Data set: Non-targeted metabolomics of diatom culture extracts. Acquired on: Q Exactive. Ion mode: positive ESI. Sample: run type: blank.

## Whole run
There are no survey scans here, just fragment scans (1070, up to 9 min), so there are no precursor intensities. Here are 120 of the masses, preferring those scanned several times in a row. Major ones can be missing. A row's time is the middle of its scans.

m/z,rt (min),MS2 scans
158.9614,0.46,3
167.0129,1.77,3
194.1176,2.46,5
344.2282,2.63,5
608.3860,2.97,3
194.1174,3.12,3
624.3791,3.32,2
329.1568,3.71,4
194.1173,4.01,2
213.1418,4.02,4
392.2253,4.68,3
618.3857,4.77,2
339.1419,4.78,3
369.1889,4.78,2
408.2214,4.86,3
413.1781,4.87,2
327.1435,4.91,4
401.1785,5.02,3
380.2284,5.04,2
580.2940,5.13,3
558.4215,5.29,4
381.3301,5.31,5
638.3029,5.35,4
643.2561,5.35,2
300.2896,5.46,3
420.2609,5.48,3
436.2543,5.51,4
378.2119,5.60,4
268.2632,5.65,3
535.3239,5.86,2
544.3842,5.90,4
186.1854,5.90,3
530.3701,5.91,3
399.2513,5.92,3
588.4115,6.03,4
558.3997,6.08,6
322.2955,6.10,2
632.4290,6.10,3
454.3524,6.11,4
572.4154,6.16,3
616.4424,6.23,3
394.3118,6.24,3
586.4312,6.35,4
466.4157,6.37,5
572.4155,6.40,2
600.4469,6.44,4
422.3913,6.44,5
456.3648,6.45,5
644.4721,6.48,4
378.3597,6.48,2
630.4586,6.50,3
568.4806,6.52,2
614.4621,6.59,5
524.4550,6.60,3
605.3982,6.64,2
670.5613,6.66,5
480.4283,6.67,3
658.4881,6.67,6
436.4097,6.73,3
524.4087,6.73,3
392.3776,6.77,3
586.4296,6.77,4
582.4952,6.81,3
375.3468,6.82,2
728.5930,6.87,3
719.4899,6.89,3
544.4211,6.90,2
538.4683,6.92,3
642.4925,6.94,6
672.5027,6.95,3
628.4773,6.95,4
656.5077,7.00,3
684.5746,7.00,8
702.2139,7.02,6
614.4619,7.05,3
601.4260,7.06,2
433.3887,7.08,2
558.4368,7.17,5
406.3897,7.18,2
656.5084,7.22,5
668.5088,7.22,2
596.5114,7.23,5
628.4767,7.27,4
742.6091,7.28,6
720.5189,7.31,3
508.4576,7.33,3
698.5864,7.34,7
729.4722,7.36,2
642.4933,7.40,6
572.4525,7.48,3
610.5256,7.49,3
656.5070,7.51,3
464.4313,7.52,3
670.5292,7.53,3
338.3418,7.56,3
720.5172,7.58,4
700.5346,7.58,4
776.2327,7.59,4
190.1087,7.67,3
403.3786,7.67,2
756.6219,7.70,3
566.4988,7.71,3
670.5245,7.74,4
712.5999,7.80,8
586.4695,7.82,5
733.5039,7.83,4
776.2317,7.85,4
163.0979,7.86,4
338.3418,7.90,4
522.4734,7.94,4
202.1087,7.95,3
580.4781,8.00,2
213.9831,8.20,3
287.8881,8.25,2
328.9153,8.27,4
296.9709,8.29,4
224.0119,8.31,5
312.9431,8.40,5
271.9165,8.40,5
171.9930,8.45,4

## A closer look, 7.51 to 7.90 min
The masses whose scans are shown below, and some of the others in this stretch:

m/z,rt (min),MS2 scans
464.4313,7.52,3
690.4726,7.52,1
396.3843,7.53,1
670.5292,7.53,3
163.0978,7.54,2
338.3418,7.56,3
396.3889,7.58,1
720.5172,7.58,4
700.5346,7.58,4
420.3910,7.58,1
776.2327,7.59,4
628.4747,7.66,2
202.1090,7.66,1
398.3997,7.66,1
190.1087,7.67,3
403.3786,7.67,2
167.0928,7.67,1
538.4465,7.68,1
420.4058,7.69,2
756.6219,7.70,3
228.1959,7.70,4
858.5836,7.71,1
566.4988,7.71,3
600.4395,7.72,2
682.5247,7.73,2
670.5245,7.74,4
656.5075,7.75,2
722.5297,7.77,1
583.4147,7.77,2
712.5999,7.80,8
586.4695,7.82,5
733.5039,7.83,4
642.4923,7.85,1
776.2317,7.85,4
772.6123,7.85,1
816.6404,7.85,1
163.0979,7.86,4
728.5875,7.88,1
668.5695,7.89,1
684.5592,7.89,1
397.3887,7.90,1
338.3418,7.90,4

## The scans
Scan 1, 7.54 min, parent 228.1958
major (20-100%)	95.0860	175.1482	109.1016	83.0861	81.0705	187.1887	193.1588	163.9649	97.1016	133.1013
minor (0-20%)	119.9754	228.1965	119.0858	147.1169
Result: Assigned product ions: 193.1588 C13H21O+, 175.1482 C13H19+, 109.1016 C8H13+, 95.0860 C7H11+, 83.0861 C6H11+, 81.0705 C6H9+. Ion formula C13H26NO2+; adduct and structure open.

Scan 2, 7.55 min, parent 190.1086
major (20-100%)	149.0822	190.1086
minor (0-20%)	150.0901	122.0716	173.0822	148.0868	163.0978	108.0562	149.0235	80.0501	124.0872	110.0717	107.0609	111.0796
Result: Fragments: 149.0822 C7H9N4+, 122.0716 C6H8N3+. Ion formula C9H12N5+; adduct and structure open.

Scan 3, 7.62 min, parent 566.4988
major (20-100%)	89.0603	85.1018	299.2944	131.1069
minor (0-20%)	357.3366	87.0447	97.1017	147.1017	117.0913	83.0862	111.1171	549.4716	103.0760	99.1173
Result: Peaks explained: 299.2944 C19H39O2+, 131.1069 C7H15O2+, 87.0447 C4H7O2+, 85.1018 C6H13+. Tentatively CCCCCCCCCCCCCCCOCC(C)OCC(C)OCC(C)OCC(C)OCCOCCO or a related isomer (C31H64O7, [M+NH4]+). Class: Organooxygen compounds.
Possible structures for C31H64O7 [M+NH4]+ (probability):
  CCCCCCCCCCCCCCCOCC(C)OCC(C)OCC(C)OCC(C)OCCOCCO, p=21%
  none of these, p=79%

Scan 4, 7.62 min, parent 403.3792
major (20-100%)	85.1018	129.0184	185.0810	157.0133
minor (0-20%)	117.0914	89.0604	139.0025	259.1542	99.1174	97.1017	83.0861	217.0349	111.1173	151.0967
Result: Fragments: 117.0914 C6H13O2+, 85.1018 C6H13+. Ion C24H51O4+, likely [M+H]+ of C24H50O4; structure open.

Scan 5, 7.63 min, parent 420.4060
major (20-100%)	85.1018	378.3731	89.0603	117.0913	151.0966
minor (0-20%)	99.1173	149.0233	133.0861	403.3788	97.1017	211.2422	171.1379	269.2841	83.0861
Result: Comes out with scan 4, and the two masses fit one molecule, C24H50O4, as [M+H]+ there and [M+NH4]+ here. Going by this scan only: Fragments with one fitting formula: 99.1173 C7H15+, 97.1017 C7H13+, 89.0603 C4H9O2+, 85.1018 C6H13+, 83.0861 C6H11+. Commonly read as 89.0603 (polyethylene glycol unit), though other structures fit.

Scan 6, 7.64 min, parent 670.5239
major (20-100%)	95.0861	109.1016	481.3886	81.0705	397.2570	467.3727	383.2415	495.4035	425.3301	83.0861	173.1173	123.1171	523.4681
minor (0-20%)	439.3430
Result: Fragments with one fitting formula: 123.1171 C9H15+, 109.1016 C8H13+, 95.0861 C7H11+, 83.0861 C6H11+, 81.0705 C6H9+.

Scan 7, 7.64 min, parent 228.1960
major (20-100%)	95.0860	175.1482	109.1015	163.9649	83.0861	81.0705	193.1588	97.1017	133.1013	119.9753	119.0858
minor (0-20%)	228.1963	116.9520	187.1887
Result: Assigned product ions: 175.1482 C13H19+, 109.1015 C8H13+, 95.0860 C7H11+, 83.0861 C6H11+. Ion formula C13H26NO2+; adduct and structure open.

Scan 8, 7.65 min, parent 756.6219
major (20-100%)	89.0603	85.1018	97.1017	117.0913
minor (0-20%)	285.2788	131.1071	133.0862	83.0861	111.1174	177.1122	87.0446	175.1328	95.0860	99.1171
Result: Fragments: 285.2788 C18H37O2+, 117.0913 C6H13O2+, 97.1017 C7H13+, 85.1018 C6H13+. Ion C40H86NO11+, likely [M+NH4]+ of C40H82O11; structure open.
Possible structures for C40H82O11 [M+NH4]+ (probability):
  CCCCCCCCCCCCCCOCCOCCOCCOCCOCCOCCOCCOCCOCCOCCOCCCCCC (in silico), p=5%
  CCCCCCCCCCCCCCOCC(C)OCC(C)OCC(C)OCC(C)OCC(C)OCC(C)OCCOCCOCCOCCO, p=5%
  none of these, p=90%

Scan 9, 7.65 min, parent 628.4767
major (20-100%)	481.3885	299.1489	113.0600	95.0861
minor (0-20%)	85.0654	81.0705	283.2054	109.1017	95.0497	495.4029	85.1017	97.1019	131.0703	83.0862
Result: Candidate ion formulas, none certain: C35H66NO8+, score 0.62. Under C35H66NO8+: fragments: 481.3885 C29H53O5+, 299.1489 C15H23O6+, 113.0600 C6H9O2+, 95.0861 C7H11+, 85.0654 C5H9O+, 81.0705 C6H9+.

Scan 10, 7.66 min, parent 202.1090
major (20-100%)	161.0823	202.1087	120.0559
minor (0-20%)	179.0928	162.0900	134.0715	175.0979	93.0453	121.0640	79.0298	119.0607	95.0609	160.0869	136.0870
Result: Peaks explained: 161.0823 C8H9N4+, 134.0715 C7H8N3+, 120.0559 C6H6N3+. Ion formula C10H12N5+; adduct and structure open.

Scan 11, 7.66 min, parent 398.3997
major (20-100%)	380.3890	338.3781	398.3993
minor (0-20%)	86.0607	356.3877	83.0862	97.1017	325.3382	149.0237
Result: Fragment formulas: 380.3890 C25H50NO+, 338.3781 C23H48N+. Ion C25H52NO2+, likely [M+H]+ of C25H51NO2; structure open.
Possible structures for C25H51NO2 [M+H]+ (probability):
  N-(3-hydroxypropyl)docosanamide, CCCCCCCCCCCCCCCCCCCCCC(=O)NCCCO, p=18%
  N-(2-hydroxypropyl)docosanamide, CCCCCCCCCCCCCCCCCCCCCC(=O)NCC(C)O, p=8%
  none of these, p=74%

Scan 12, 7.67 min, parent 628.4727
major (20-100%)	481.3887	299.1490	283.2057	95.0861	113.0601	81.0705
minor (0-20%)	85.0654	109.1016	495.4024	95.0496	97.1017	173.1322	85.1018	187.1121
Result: Candidate ion formulas, none certain: C34H66N3O5S+, score 0.09. Fragments with one fitting formula: 109.1016 C8H13+, 95.0861 C7H11+, 95.0496 C6H7O+, 85.0654 C5H9O+, 81.0705 C6H9+.

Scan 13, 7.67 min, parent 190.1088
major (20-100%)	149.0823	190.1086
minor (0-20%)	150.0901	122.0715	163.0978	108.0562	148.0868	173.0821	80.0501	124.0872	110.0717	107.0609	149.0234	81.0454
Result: Assigned ions: 163.0978 C8H11N4+, 149.0823 C7H9N4+, 122.0715 C6H8N3+. Ion formula C9H12N5+; adduct and structure open.

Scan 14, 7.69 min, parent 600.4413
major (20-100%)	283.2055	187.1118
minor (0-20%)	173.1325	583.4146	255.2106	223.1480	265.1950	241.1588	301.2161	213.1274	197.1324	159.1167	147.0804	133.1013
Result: Peaks explained: 583.4146 C40H55O3+, 283.2055 C20H27O+, 187.1118 C13H15O+, 173.1325 C13H17+. Ion C40H58NO3+, likely [M+NH4]+ of C40H54O3; structure open. Class: Prenol lipids.

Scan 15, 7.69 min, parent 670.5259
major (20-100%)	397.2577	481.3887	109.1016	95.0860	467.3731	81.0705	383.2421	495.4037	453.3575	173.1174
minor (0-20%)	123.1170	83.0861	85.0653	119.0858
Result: Candidate ion formulas, none certain: C38H72NO8+, score 0.78. The first would be C38H71NO8 as [M+H]+. Under C38H72NO8+: fragments: 481.3887 C29H53O5+, 397.2577 C22H37O6+.

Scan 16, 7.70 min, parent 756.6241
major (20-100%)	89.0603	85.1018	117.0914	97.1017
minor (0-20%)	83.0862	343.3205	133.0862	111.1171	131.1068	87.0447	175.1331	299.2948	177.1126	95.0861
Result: Fragments: 117.0914 C6H13O2+, 85.1018 C6H13+. Ion C40H86NO11+, likely [M+NH4]+ of C40H82O11; structure open.
Possible structures for C40H82O11 [M+NH4]+ (probability):
  CCCCCCCCCCCCCCOCCOCCOCCOCCOCCOCCOCCOCCOCCOCCOCCCCCC (in silico), p=5%
  CCCCCCCCCCCCCCOCC(C)OCC(C)OCC(C)OCC(C)OCC(C)OCC(C)OCCOCCOCCOCCO, p=5%
  none of these, p=90%

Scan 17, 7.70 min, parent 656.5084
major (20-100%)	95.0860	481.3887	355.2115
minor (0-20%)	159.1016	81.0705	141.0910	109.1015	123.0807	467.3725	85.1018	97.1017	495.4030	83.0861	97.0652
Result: Assigned ions: 481.3887 C29H53O5+, 355.2115 C19H31O6+, 95.0860 C7H11+. Ion C37H70NO8+, likely [M+NH4]+ of C37H66O8; structure open.
Possible structures for C37H66O8 [M+NH4]+ (probability):
  Bullatalicin, CCCCCCCCCCC(O)C1CCC(C(O)CCC(O)C2CCC(CCCCCCCC(O)CC3=CC(C)OC3=O)O2)O1, p=21%
  none of these, p=79%

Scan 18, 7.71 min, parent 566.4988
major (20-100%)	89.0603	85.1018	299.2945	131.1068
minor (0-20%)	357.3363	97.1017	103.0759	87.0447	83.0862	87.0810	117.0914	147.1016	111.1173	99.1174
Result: Fragment formulas: 299.2945 C19H39O2+, 85.1018 C6H13+. Tentatively CCCCCCCCCCCCCCCOCC(C)OCC(C)OCC(C)OCC(C)OCCOCCO or a related isomer (C31H64O7, [M+NH4]+). Class: Organooxygen compounds.
Possible structures for C31H64O7 [M+NH4]+ (probability):
  CCCCCCCCCCCCCCCOCC(C)OCC(C)OCC(C)OCC(C)OCCOCCO, p=21%
  none of these, p=79%

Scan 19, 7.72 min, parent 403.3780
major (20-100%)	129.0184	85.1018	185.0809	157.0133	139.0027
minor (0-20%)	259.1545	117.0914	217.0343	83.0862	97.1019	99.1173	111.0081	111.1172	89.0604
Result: Fragment formulas: 117.0914 C6H13O2+, 97.1019 C7H13+, 85.1018 C6H13+, 83.0862 C6H11+. Ion C24H51O4+, likely [M+H]+ of C24H50O4; structure open.

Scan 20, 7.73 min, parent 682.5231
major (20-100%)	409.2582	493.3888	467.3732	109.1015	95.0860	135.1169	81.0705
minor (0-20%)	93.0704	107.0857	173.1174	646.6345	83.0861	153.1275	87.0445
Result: Ion formula probably C39H72NO8+. This ion alone may not settle the call.

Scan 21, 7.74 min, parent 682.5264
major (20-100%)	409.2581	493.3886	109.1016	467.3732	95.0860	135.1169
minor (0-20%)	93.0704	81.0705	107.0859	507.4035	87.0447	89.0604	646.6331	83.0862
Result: Ion formula probably C39H72NO8+. This ion alone may not settle the call.

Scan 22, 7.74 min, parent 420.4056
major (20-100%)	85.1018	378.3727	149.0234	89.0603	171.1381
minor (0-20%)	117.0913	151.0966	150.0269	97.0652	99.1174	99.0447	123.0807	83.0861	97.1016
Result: Comes out with scan 4, and together they fit one molecule, C24H50O4, as [M+H]+ there and [M+NH4]+ here. Going by this scan only: Fragments with one fitting formula: 99.1174 C7H15+, 99.0447 C5H7O2+, 97.0652 C6H9O+, 89.0603 C4H9O2+, 85.1018 C6H13+. Commonly read as 89.0603 (polyethylene glycol unit), though other structures fit.

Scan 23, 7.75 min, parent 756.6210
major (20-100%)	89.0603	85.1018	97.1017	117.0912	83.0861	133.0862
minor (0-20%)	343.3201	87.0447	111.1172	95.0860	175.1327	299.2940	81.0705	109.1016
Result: Fragment formulas: 117.0912 C6H13O2+, 97.1017 C7H13+, 85.1018 C6H13+, 83.0861 C6H11+. Ion C40H86NO11+, likely [M+NH4]+ of C40H82O11; structure open.
Possible structures for C40H82O11 [M+NH4]+ (probability):
  CCCCCCCCCCCCCCOCCOCCOCCOCCOCCOCCOCCOCCOCCOCCOCCCCCC (in silico), p=5%
  CCCCCCCCCCCCCCOCC(C)OCC(C)OCC(C)OCC(C)OCC(C)OCC(C)OCCOCCOCCOCCO, p=5%
  none of these, p=90%

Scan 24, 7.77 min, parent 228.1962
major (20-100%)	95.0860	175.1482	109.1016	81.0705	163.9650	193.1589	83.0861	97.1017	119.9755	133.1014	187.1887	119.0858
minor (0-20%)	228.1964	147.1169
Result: Fragment formulas: 175.1482 C13H19+, 109.1016 C8H13+, 95.0860 C7H11+, 81.0705 C6H9+. Ion formula C13H26NO2+; adduct and structure open.

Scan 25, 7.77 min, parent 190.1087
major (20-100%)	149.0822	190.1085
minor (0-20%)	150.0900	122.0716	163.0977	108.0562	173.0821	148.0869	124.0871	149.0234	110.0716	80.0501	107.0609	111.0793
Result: Ion formula C9H12N5+; adduct and structure open.

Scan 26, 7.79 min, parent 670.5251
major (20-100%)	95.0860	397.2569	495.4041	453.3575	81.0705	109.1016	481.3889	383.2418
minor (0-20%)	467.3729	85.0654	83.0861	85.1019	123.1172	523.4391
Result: Ion formula probably C38H72NO8+.

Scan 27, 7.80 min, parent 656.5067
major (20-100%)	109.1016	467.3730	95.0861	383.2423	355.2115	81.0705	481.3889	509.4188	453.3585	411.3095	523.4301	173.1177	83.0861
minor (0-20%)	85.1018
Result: Ion formula probably C37H70NO8+. A better scan would help confirm this.
Possible structures for C37H66O8 [M+NH4]+ (probability):
  Bullatalicin, CCCCCCCCCCC(O)C1CCC(C(O)CCC(O)C2CCC(CCCCCCCC(O)CC3=CC(C)OC3=O)O2)O1, p=13%
  none of these, p=87%

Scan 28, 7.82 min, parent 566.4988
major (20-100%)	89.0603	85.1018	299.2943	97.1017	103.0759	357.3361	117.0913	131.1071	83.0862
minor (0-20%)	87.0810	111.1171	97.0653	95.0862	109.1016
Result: Fragment formulas: 299.2943 C19H39O2+, 97.1017 C7H13+, 85.1018 C6H13+. Ion C31H68NO7+, likely [M+NH4]+ of C31H64O7; structure open.
Possible structures for C31H64O7 [M+NH4]+ (probability):
  CCCCCCCCCCCCCCCOCC(C)OCC(C)OCC(C)OCC(C)OCCOCCO, p=21%
  none of these, p=79%

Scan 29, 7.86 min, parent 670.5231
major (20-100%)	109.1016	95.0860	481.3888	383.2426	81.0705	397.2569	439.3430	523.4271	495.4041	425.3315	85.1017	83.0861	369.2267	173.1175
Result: Ion formula probably C38H72NO8+. A better scan would help confirm this.

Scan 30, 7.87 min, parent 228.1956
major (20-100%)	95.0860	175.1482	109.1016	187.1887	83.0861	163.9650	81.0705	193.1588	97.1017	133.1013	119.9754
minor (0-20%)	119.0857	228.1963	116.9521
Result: Assigned product ions: 175.1482 C13H19+, 95.0860 C7H11+. Ion formula C13H26NO2+; adduct and structure open.

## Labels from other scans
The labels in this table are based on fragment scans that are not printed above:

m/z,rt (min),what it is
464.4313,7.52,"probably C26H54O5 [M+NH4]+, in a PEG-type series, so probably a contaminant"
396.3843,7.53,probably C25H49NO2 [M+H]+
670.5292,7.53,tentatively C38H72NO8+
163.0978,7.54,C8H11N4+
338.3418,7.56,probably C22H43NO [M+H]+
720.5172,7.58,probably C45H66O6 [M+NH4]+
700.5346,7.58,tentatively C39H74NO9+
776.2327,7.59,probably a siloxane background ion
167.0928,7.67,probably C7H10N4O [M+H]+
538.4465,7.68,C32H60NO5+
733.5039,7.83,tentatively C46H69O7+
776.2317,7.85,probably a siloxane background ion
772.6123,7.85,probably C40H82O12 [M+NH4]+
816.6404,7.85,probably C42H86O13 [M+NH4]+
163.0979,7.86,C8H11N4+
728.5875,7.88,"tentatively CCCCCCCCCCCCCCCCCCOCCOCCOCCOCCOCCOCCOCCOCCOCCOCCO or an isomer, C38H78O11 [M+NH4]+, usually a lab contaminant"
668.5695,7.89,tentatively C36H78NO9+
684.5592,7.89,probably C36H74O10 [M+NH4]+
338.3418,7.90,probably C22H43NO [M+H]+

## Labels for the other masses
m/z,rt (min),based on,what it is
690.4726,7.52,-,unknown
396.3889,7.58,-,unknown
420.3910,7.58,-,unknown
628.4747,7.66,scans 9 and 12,unknown
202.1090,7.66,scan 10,C10H12N5+
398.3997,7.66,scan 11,probably C25H51NO2 [M+H]+
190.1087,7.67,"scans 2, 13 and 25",C9H12N5+
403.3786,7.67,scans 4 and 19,probably C24H50O4 [M+H]+
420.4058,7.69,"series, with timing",probably [M+NH4]+ of the molecule that gives 403.3786 (C24H50O4)
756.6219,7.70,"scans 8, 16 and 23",probably C40H82O11 [M+NH4]+
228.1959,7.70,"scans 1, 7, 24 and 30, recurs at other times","C13H26NO2+ (perhaps background, or a peak's tail)"
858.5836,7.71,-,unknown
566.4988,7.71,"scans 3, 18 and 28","tentatively CCCCCCCCCCCCCCCOCC(C)OCC(C)OCC(C)OCC(C)OCCOCCO or an isomer, C31H64O7 [M+NH4]+, usually a lab contaminant"
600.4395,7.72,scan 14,probably C40H54O3 [M+NH4]+
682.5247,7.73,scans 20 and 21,tentatively C39H72NO8+
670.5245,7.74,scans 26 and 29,tentatively C38H72NO8+
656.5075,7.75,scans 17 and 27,probably C37H66O8 [M+NH4]+
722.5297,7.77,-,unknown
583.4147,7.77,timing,probably [M+H]+ of the molecule that gives 600.4395 (C40H54O3)
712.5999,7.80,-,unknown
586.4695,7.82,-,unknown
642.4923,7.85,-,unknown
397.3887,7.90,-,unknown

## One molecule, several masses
- At 7.67 min, 2 masses probably come from one molecule, C24H50O4: 403.3786 [M+H]+ and 420.4058 [M+NH4]+.
- At 7.72 min, 2 masses probably come from one molecule, C40H54O3: 600.4395 [M+NH4]+ and 583.4147 [M+H]+.